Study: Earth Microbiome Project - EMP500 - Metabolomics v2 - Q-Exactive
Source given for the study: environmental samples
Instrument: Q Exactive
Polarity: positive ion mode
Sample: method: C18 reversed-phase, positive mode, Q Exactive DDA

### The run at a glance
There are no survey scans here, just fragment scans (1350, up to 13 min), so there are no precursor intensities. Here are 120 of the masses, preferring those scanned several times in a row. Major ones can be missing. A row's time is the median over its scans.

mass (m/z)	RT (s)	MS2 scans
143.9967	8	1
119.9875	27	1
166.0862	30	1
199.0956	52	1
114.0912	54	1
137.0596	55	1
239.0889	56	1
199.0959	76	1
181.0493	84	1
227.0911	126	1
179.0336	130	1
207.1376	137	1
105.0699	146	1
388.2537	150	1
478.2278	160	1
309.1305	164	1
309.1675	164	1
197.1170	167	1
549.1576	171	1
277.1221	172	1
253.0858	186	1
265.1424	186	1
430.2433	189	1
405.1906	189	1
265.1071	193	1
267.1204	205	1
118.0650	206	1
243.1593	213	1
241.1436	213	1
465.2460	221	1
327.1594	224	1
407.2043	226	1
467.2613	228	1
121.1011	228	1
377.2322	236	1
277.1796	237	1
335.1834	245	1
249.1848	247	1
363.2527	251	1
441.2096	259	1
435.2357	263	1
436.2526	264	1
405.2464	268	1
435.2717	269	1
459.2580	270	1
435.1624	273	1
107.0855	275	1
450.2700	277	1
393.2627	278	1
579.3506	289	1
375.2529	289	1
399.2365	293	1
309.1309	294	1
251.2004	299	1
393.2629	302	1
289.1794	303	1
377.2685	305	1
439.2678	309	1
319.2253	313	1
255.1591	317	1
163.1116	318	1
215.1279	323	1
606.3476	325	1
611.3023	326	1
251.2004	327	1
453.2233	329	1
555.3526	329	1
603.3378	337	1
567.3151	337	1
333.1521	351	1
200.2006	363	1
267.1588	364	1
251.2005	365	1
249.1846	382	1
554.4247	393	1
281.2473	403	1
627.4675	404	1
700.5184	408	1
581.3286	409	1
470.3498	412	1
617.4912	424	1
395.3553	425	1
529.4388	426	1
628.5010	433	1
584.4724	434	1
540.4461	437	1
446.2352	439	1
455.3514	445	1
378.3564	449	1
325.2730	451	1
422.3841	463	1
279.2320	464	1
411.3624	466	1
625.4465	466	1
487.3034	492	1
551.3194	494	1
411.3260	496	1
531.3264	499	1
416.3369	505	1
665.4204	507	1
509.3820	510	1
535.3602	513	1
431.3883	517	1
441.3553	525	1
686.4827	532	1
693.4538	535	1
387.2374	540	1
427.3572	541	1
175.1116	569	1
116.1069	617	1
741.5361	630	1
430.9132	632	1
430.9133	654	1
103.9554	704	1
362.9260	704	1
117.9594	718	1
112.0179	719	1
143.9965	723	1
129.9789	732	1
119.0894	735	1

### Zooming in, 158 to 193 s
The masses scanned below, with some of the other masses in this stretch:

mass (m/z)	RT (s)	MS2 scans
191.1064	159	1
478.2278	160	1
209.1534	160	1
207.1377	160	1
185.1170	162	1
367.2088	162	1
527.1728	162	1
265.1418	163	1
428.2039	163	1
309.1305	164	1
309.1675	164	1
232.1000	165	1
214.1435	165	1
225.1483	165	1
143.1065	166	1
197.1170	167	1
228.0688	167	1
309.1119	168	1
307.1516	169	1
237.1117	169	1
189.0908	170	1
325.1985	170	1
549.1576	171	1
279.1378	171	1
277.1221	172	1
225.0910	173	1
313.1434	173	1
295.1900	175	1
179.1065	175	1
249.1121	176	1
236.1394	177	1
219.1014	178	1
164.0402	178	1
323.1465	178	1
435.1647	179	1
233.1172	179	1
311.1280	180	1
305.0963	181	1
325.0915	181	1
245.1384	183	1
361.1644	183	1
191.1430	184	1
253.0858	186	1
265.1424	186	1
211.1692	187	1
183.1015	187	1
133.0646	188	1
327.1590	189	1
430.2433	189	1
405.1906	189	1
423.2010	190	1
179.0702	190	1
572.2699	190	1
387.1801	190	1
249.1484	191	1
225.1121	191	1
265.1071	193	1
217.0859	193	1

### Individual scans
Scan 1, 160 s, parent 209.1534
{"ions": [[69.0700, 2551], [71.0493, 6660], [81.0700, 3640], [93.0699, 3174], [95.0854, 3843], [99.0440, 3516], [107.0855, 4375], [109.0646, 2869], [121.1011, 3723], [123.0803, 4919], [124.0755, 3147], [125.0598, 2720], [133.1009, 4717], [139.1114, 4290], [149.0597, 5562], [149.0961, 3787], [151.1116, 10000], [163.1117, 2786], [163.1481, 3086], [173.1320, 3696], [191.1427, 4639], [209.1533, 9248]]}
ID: Likely formula C13H20O2 ([M+H]+, ion C13H21O2+).
Peaks: 209.1533 = precursor; 191.1427 = C13H19O+; 173.1320 = C13H17+; 163.1481 = C12H19+; 163.1117 = C11H15O+; 151.1116 = C10H15O+; 149.0961 = C10H13O+; 139.1114 = C9H15O+; 133.1009 = C10H13+; 125.0598 = C7H9O2+; 123.0803 = C8H11O+; 109.0646 = C7H9O+; 107.0855 = C8H11+; 99.0440 = C5H7O2+; 95.0854 = C7H11+; 93.0699 = C7H9+; 81.0700 = C6H9+; 71.0493 = C4H7O+; 69.0700 = C5H9+
Candidates for C13H20O2 [M+H]+, with the chance of each: CC(=O)C=CC12OC1(C)CCCC2(C)C (19%); 3,5,5-trimethyl-4-(3-oxobutyl)cyclohex-2-en-1-one, CC(=O)CCC1C(C)=CC(=O)CC1(C)C (9%); other (72%)

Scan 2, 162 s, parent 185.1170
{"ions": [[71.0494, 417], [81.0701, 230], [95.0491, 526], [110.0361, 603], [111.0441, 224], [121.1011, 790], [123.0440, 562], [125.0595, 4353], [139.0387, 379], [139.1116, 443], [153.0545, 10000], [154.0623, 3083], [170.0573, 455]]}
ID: Composition C10H17O3+; not identified further.

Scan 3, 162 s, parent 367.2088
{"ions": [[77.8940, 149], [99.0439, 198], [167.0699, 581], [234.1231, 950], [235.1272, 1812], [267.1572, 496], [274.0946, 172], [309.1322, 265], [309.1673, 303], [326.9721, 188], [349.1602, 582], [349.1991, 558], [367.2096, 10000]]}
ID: Ion formula probably C18H32NaO6+. This scan alone may not settle the call.
Peaks: 367.2096 = precursor; 349.1991 = C18H30NaO5+; 309.1673 = C15H26NaO5+; 267.1572 = C13H24NaO4+; 167.0699 = C9H11O3+; 99.0439 = C5H7O2+

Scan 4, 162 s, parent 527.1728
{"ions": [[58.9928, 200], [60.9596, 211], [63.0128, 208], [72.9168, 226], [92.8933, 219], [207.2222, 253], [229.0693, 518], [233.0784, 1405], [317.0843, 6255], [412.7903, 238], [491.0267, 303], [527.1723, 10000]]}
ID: Composition C22H32NaO13+; not identified further. This scan alone may not settle the call.
Peaks: 527.1723 = precursor; 317.0843 = C11H18NaO9+; 233.0784 = C11H14NaO4+
Candidates for C22H32O13 [M+Na]+, with the chance of each: COc1cc(C=CCO)cc(OC)c1OC1OC(CO)C(O)C(O)C1OC1OCC(O)(CO)C1O (13%); COc1cc(C=CCO)cc(OC)c1OC1OCC(O)(COC2OC(CO)C(O)C(O)C2O)C1O (6%); COc1cc(C=CCO)cc(OC2OC(CO)C(O)C(O)C2OC2OCC(O)(CO)C2O)c1OC (5%); COc1cc(C=CCO)cc(OC)c1OC1OC(COC2OCC(O)(CO)C2O)C(O)C(O)C1O (5%); other (71%)

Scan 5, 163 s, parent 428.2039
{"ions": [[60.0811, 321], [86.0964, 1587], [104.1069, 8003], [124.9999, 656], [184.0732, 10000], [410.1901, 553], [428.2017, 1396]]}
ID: Probably LPC 9:1;O2, C17H34NO9P, as [M+H]+.
Peaks: 428.2017 = precursor; 184.0732 = C5H15NO4P+; 124.9999 = C2H6O4P+; 104.1069 = C5H14NO+; 86.0964 = C5H12N+

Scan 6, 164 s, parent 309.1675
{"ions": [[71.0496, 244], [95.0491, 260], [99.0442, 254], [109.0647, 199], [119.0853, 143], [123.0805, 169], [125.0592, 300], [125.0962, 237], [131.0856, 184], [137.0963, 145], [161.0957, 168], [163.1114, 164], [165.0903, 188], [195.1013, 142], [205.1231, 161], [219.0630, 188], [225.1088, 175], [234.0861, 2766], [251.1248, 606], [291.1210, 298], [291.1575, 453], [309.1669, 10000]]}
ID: Ion formula probably C15H26NaO5+. This scan alone may not settle the call.
Peaks: 309.1669 = precursor; 251.1248 = C12H20NaO4+; 225.1088 = C10H18NaO4+; 205.1231 = C13H17O2+; 195.1013 = C11H15O3+; 165.0903 = C10H13O2+; 163.1114 = C11H15O+; 161.0957 = C11H13O+; 137.0963 = C9H13O+; 131.0856 = C10H11+; 125.0962 = C8H13O+; 125.0592 = C7H9O2+; 123.0805 = C8H11O+; 119.0853 = C9H11+; 109.0647 = C7H9O+; 99.0442 = C5H7O2+; 95.0491 = C6H7O+; 71.0496 = C4H7O+

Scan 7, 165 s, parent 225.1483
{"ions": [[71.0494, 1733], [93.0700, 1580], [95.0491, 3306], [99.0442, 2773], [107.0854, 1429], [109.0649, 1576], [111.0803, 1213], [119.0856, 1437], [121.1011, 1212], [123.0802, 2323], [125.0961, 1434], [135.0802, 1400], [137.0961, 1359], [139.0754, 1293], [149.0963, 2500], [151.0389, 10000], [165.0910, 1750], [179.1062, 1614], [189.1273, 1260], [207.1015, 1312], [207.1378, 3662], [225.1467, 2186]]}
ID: Likely formula C13H20O3 ([M+H]+, ion C13H21O3+).
Peaks: 225.1467 = precursor; 207.1378 = C13H19O2+; 189.1273 = C13H17O+; 179.1062 = C11H15O2+; 165.0910 = C10H13O2+; 149.0963 = C10H13O+; 139.0754 = C8H11O2+; 137.0961 = C9H13O+; 135.0802 = C9H11O+; 125.0961 = C8H13O+; 123.0802 = C8H11O+; 119.0856 = C9H11+; 111.0803 = C7H11O+; 109.0649 = C7H9O+; 107.0854 = C8H11+; 99.0442 = C5H7O2+; 95.0491 = C6H7O+; 93.0700 = C7H9+; 71.0494 = C4H7O+

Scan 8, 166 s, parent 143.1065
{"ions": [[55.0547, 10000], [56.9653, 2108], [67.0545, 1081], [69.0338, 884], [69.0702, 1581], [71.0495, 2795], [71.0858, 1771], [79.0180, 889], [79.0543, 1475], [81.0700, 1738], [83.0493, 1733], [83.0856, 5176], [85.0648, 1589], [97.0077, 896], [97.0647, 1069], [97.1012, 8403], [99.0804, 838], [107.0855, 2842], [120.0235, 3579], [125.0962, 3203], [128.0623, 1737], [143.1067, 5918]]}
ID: Likely formula C8H14O2 ([M+H]+, ion C8H15O2+).
Peaks: 143.1067 = precursor; 125.0962 = C8H13O+; 107.0855 = C8H11+; 99.0804 = C6H11O+; 97.1012 = C7H13+; 97.0647 = C6H9O+; 85.0648 = C5H9O+; 83.0856 = C6H11+; 83.0493 = C5H7O+; 81.0700 = C6H9+; 79.0543 = C6H7+; 71.0858 = C5H11+; 71.0495 = C4H7O+; 69.0702 = C5H9+; 69.0338 = C4H5O+; 67.0545 = C5H7+; 55.0547 = C4H7+

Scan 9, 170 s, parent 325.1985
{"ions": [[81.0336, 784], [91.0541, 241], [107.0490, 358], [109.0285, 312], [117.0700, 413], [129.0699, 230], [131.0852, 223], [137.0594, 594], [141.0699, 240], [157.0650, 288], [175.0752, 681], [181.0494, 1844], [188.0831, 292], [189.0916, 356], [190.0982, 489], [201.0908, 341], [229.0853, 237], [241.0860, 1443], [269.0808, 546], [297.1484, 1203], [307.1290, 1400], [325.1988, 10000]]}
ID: Low-mass fragments fit 141.0699 C11H9+, 131.0852 C10H11+, 129.0699 C10H9+, 117.0700 C9H9+, 109.0285 C6H5O2+, 107.0490 C7H7O+, 91.0541 C7H7+, 81.0336 C5H5O+. Formula: undetermined. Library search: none.

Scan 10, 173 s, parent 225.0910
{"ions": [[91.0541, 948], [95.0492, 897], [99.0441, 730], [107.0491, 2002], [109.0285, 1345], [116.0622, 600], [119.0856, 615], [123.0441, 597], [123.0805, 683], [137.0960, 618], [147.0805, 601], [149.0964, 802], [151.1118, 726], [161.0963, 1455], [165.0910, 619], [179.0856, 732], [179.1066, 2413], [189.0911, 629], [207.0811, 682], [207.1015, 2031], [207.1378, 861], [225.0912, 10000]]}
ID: Ion formula probably C15H13O2+.

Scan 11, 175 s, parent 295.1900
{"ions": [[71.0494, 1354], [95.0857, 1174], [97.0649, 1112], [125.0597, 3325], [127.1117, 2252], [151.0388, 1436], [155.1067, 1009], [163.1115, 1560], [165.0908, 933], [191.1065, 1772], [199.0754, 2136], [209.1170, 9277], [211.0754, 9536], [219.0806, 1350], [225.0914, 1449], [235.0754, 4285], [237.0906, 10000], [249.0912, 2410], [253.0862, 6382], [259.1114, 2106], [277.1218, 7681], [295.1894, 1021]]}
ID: Ion formula probably C17H27O4+. Much of the strong signal is not assigned to this ion.

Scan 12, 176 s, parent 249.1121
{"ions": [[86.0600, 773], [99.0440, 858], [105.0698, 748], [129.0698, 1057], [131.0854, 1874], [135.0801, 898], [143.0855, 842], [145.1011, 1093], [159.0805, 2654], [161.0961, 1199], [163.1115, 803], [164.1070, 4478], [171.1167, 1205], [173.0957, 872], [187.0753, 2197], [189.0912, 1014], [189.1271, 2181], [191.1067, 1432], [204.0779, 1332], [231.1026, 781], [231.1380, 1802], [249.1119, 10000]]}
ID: Composition C14H17O4+; not identified further.
Peaks: 249.1119 = precursor; 204.0779 = C12H12O3+•; 191.1067 = C12H15O2+; 189.0912 = C12H13O2+; 187.0753 = C12H11O2+; 173.0957 = C12H13O+; 171.1167 = C13H15+; 163.1115 = C11H15O+; 161.0961 = C11H13O+; 159.0805 = C11H11O+; 145.1011 = C11H13+; 143.0855 = C11H11+; 135.0801 = C9H11O+; 131.0854 = C10H11+; 129.0698 = C10H9+; 105.0698 = C8H9+; 99.0440 = C5H7O2+

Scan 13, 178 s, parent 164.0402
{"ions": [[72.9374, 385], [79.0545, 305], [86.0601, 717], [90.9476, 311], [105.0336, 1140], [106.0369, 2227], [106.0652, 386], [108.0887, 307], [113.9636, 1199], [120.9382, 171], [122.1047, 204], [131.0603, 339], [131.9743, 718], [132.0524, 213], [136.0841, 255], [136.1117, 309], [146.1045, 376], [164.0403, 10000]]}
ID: Low-mass fragments fit 131.0603 C8H7N2+. Formula: undetermined. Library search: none.

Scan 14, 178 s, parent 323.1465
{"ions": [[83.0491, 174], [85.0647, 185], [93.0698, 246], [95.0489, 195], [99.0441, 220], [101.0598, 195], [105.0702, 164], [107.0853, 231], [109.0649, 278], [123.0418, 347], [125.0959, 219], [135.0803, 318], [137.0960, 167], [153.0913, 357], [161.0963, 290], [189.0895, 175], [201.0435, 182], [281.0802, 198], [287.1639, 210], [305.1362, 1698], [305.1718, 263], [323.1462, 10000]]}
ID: Ion formula probably C15H24NaO6+.
Peaks: 323.1462 = precursor; 305.1362 = C15H22NaO5+; 161.0963 = C11H13O+; 153.0913 = C9H13O2+; 137.0960 = C9H13O+; 135.0803 = C9H11O+; 125.0959 = C8H13O+; 123.0418 = C5H8NaO2+; 109.0649 = C7H9O+; 107.0853 = C8H11+; 105.0702 = C8H9+; 101.0598 = C5H9O2+; 99.0441 = C5H7O2+; 95.0489 = C6H7O+; 93.0698 = C7H9+; 85.0647 = C5H9O+; 83.0491 = C5H7O+

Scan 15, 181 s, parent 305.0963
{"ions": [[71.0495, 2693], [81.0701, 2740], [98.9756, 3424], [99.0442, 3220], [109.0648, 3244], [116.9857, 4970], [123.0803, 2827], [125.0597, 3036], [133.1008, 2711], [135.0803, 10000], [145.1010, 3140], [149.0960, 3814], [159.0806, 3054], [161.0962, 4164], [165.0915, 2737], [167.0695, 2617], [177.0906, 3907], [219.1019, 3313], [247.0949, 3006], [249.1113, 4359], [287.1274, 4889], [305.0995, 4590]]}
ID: Low-mass fragments fit 149.0960 C10H13O+, 145.1010 C11H13+, 135.0803 C9H11O+, 133.1008 C10H13+, 125.0597 C7H9O2+, 123.0803 C8H11O+, 109.0648 C7H9O+, 99.0442 C5H7O2+, 81.0701 C6H9+, 71.0495 C4H7O+. Formula: undetermined. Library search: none.

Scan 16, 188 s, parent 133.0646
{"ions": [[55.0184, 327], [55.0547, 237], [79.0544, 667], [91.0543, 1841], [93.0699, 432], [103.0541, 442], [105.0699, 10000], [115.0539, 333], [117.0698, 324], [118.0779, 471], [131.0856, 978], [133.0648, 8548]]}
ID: Composition C9H9O+; not identified further. Possibly formed in the source.
Peaks: 133.0648 = precursor; 105.0699 = C8H9+; 103.0541 = C8H7+; 91.0543 = C7H7+; 79.0544 = C6H7+

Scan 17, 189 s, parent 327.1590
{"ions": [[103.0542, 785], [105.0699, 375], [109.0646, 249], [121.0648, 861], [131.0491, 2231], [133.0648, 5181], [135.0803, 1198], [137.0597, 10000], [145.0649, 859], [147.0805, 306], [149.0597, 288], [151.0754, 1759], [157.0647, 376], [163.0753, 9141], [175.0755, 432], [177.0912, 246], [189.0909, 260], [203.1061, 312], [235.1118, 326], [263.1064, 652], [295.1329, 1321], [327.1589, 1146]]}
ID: Composition C20H23O4+; not identified further.
Peaks: 327.1589 = precursor; 295.1329 = C19H19O3+; 263.1064 = C18H15O2+; 175.0755 = C11H11O2+; 163.0753 = C10H11O2+; 151.0754 = C9H11O2+; 145.0649 = C10H9O+; 137.0597 = C8H9O2+; 135.0803 = C9H11O+; 133.0648 = C9H9O+; 131.0491 = C9H7O+; 121.0648 = C8H9O+; 103.0542 = C8H7+

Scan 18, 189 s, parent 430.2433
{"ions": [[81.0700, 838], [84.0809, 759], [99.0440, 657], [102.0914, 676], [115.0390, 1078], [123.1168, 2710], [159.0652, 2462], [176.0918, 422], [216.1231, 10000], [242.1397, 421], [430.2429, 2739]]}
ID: Composition C21H36NO8+; not identified further. Likely class: Carboxylic acids and derivatives.
Peaks: 430.2429 = precursor; 216.1231 = C10H18NO4+; 176.0918 = C7H14NO4+; 159.0652 = C7H11O4+; 123.1168 = C9H15+; 115.0390 = C5H7O3+; 102.0914 = C5H12NO+; 99.0440 = C5H7O2+; 84.0809 = C5H10N+; 81.0700 = C6H9+

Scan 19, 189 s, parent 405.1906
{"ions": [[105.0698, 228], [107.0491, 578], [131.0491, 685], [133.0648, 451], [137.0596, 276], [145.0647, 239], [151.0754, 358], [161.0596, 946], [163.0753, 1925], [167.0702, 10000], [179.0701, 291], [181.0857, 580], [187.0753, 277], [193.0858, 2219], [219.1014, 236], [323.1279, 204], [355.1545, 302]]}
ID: Composition C22H29O7+; not identified further.
Peaks: 193.0858 = C11H13O3+; 181.0857 = C10H13O3+; 167.0702 = C9H11O3+; 163.0753 = C10H11O2+; 161.0596 = C10H9O2+; 133.0648 = C9H9O+; 131.0491 = C9H7O+; 107.0491 = C7H7O+

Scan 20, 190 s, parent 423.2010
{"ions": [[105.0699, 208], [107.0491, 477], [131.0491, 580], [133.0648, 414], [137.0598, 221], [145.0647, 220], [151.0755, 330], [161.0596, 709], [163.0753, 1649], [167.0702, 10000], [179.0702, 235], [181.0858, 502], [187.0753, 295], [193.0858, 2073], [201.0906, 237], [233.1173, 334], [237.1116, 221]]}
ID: Tentatively 5,5'-Dimethoxysecoisolariciresinol, COc1cc(CC(CO)C(CO)Cc2cc(OC)c(O)c(OC)c2)cc(OC)c1O (C22H30O8, [M+H]+). Likely class: Dibenzylbutane lignans.
Peaks: 193.0858 = C11H13O3+; 181.0858 = C10H13O3+; 167.0702 = C9H11O3+; 163.0753 = C10H11O2+; 161.0596 = C10H9O2+; 133.0648 = C9H9O+; 131.0491 = C9H7O+; 107.0491 = C7H7O+
Candidates for C22H30O8 [M+H]+, with the chance of each: 5,5'-Dimethoxysecoisolariciresinol, COc1cc(CC(CO)C(CO)Cc2cc(OC)c(O)c(OC)c2)cc(OC)c1O (56%); COc1cc(CC(O)C(O)CC(O)CCc2cc(OC)c(O)c(OC)c2)ccc1O (4%); other (40%)

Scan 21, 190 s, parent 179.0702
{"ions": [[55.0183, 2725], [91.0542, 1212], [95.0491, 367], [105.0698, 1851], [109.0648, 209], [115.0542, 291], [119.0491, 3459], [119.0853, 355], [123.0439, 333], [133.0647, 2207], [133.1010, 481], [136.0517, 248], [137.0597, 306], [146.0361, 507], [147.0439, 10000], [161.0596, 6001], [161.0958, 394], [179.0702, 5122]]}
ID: [M+H]+ of Coniferyl aldehyde (C10H10O3); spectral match. COc1cc(C=CC=O)ccc1O. Belongs to Benzenoids / Phenols.
Peaks: 179.0702 = precursor; 161.0596 = C10H9O2+; 147.0439 = C9H7O2+ coumaroyl acylium; 137.0597 = C8H9O2+; 133.0647 = C9H9O+; 123.0439 = C7H7O2+ from *c1ccc(O)c(OC)c1; 119.0491 = C8H7O+; 115.0542 = C9H7+; 105.0698 = C8H9+; 95.0491 = C6H7O+; 91.0542 = C7H7+ benzyl/tropylium; 55.0183 = C3H3O+

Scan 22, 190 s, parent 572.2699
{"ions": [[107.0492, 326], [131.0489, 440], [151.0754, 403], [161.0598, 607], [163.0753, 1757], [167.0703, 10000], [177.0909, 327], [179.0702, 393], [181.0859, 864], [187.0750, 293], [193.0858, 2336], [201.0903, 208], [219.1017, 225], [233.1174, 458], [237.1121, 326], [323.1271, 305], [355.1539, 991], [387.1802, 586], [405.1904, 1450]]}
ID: Tentatively Ssioriside, COc1cc(CC(CO)C(COC2OCC(O)C(O)C2O)Cc2cc(OC)c(O)c(OC)c2)cc(OC)c1O or a related isomer (C27H38O12, [M+NH4]+). Likely class: Lignan glycosides.
Peaks: 405.1904 = C22H29O7+; 233.1174 = C14H17O3+; 193.0858 = C11H13O3+; 181.0859 = C10H13O3+; 167.0703 = C9H11O3+; 163.0753 = C10H11O2+; 161.0598 = C10H9O2+; 151.0754 = C9H11O2+; 131.0489 = C9H7O+

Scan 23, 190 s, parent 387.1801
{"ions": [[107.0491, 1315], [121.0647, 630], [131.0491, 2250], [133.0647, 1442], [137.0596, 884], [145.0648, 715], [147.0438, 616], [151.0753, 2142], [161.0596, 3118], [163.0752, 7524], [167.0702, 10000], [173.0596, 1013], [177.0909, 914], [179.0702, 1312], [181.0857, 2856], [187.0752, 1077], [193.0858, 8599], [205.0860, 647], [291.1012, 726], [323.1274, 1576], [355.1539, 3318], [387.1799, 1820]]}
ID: Composition C22H27O6+; not identified further.
Peaks: 387.1799 = precursor; 355.1539 = C21H23O5+; 323.1274 = C20H19O4+; 291.1012 = C19H15O3+; 205.0860 = C12H13O3+; 193.0858 = C11H13O3+; 187.0752 = C12H11O2+; 181.0857 = C10H13O3+; 179.0702 = C10H11O3+; 177.0909 = C11H13O2+; 173.0596 = C11H9O2+; 167.0702 = C9H11O3+; 163.0752 = C10H11O2+; 161.0596 = C10H9O2+; 151.0753 = C9H11O2+; 147.0438 = C9H7O2+; 145.0648 = C10H9O+; 137.0596 = C8H9O2+; 133.0647 = C9H9O+; 131.0491 = C9H7O+; 121.0647 = C8H9O+; 107.0491 = C7H7O+

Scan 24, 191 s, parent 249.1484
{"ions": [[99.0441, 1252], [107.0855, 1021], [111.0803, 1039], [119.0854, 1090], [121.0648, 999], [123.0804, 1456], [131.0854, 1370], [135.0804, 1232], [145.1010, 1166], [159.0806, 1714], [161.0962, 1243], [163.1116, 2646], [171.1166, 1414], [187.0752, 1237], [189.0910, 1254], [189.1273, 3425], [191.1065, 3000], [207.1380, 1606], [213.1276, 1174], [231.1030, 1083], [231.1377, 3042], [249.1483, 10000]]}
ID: Composition C15H21O3+; not identified further.
Peaks: 249.1483 = precursor; 231.1377 = C15H19O2+; 213.1276 = C15H17O+; 207.1380 = C13H19O2+; 191.1065 = C12H15O2+; 189.1273 = C13H17O+; 189.0910 = C12H13O2+; 187.0752 = C12H11O2+; 171.1166 = C13H15+; 163.1116 = C11H15O+; 161.0962 = C11H13O+; 159.0806 = C11H11O+; 145.1010 = C11H13+; 135.0804 = C9H11O+; 131.0854 = C10H11+; 123.0804 = C8H11O+; 121.0648 = C8H9O+; 119.0854 = C9H11+; 111.0803 = C7H11O+; 107.0855 = C8H11+; 99.0441 = C5H7O2+

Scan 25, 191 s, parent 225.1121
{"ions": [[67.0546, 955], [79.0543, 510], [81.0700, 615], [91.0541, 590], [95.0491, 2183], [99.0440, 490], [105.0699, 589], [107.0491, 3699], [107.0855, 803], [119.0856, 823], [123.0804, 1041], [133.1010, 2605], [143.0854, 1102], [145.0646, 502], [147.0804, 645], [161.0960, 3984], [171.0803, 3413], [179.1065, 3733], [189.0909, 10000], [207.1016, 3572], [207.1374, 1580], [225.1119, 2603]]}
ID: Likely formula C12H16O4 ([M+H]+, ion C12H17O4+).
Peaks: 225.1119 = precursor; 207.1016 = C12H15O3+; 189.0909 = C12H13O2+; 179.1065 = C11H15O2+; 171.0803 = C12H11O+; 161.0960 = C11H13O+; 147.0804 = C10H11O+; 145.0646 = C10H9O+; 143.0854 = C11H11+; 133.1010 = C10H13+; 123.0804 = C8H11O+; 119.0856 = C9H11+; 107.0855 = C8H11+; 107.0491 = C7H7O+; 105.0699 = C8H9+; 99.0440 = C5H7O2+; 95.0491 = C6H7O+; 91.0541 = C7H7+; 81.0700 = C6H9+; 79.0543 = C6H7+; 67.0546 = C5H7+

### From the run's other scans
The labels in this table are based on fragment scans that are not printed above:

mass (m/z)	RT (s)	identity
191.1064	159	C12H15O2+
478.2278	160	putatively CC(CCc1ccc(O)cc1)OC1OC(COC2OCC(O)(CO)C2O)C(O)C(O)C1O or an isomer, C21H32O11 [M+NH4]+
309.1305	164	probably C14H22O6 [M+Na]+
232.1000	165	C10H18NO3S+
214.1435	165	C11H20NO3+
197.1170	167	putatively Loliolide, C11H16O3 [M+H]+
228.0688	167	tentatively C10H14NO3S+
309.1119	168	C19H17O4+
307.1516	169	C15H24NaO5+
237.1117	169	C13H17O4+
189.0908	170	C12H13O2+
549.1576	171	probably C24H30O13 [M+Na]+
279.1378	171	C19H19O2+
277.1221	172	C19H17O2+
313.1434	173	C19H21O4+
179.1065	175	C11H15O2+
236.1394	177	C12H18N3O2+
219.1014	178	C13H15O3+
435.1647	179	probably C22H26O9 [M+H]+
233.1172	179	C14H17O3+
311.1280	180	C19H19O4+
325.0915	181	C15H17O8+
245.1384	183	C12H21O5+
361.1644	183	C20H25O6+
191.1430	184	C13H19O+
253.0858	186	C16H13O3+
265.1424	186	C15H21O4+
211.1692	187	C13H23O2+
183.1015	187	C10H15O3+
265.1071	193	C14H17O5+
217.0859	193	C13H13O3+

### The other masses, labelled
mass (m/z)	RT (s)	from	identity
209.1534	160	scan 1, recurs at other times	probably C13H20O2 [M+H]+ (perhaps background, or a peak's tail)
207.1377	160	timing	probably [M+H-H2O]+ of the molecule that gives 225.1483 (C13H20O3)
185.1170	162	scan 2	probably C10H17O3+
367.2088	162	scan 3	tentatively C18H32NaO6+
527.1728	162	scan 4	probably C22H32NaO13+
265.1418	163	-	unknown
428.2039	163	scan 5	likely LPC 9:1;O2, C17H34NO9P [M+H]+
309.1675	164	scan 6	tentatively C15H26NaO5+
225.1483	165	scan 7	probably C13H20O3 [M+H]+
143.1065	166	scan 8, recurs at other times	probably C8H14O2 [M+H]+ (perhaps background, or a peak's tail)
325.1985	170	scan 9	unknown
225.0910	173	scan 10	tentatively C15H13O2+
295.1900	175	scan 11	tentatively C17H27O4+ (the spectrum may be mixed)
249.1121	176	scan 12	C14H17O4+
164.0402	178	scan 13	unknown
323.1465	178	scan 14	tentatively C15H24NaO6+
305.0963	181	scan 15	unknown
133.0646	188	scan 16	C9H9O+
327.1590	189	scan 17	C20H23O4+
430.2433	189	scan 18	C21H36NO8+
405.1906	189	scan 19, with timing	probably [M+H-H2O]+ of the molecule that gives 423.2010 (tentatively 5,5'-Dimethoxysecoisolariciresinol)
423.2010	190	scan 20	tentatively 5,5'-Dimethoxysecoisolariciresinol, C22H30O8 [M+H]+
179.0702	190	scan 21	putatively Coniferyl aldehyde, C10H10O3 [M+H]+
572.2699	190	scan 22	tentatively Ssioriside or an isomer, C27H38O12 [M+NH4]+
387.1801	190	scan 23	C22H27O6+
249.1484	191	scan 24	C15H21O3+
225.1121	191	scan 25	probably C12H16O4 [M+H]+

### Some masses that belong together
- At 165 s, 2 masses probably come from one molecule, C13H20O3: 225.1483 [M+H]+ and 207.1377 [M+H-H2O]+.
- At 190 s, 2 masses probably come from one molecule, tentatively 5,5'-Dimethoxysecoisolariciresinol (C22H30O8): 423.2010 [M+H]+ and 405.1906 [M+H-H2O]+.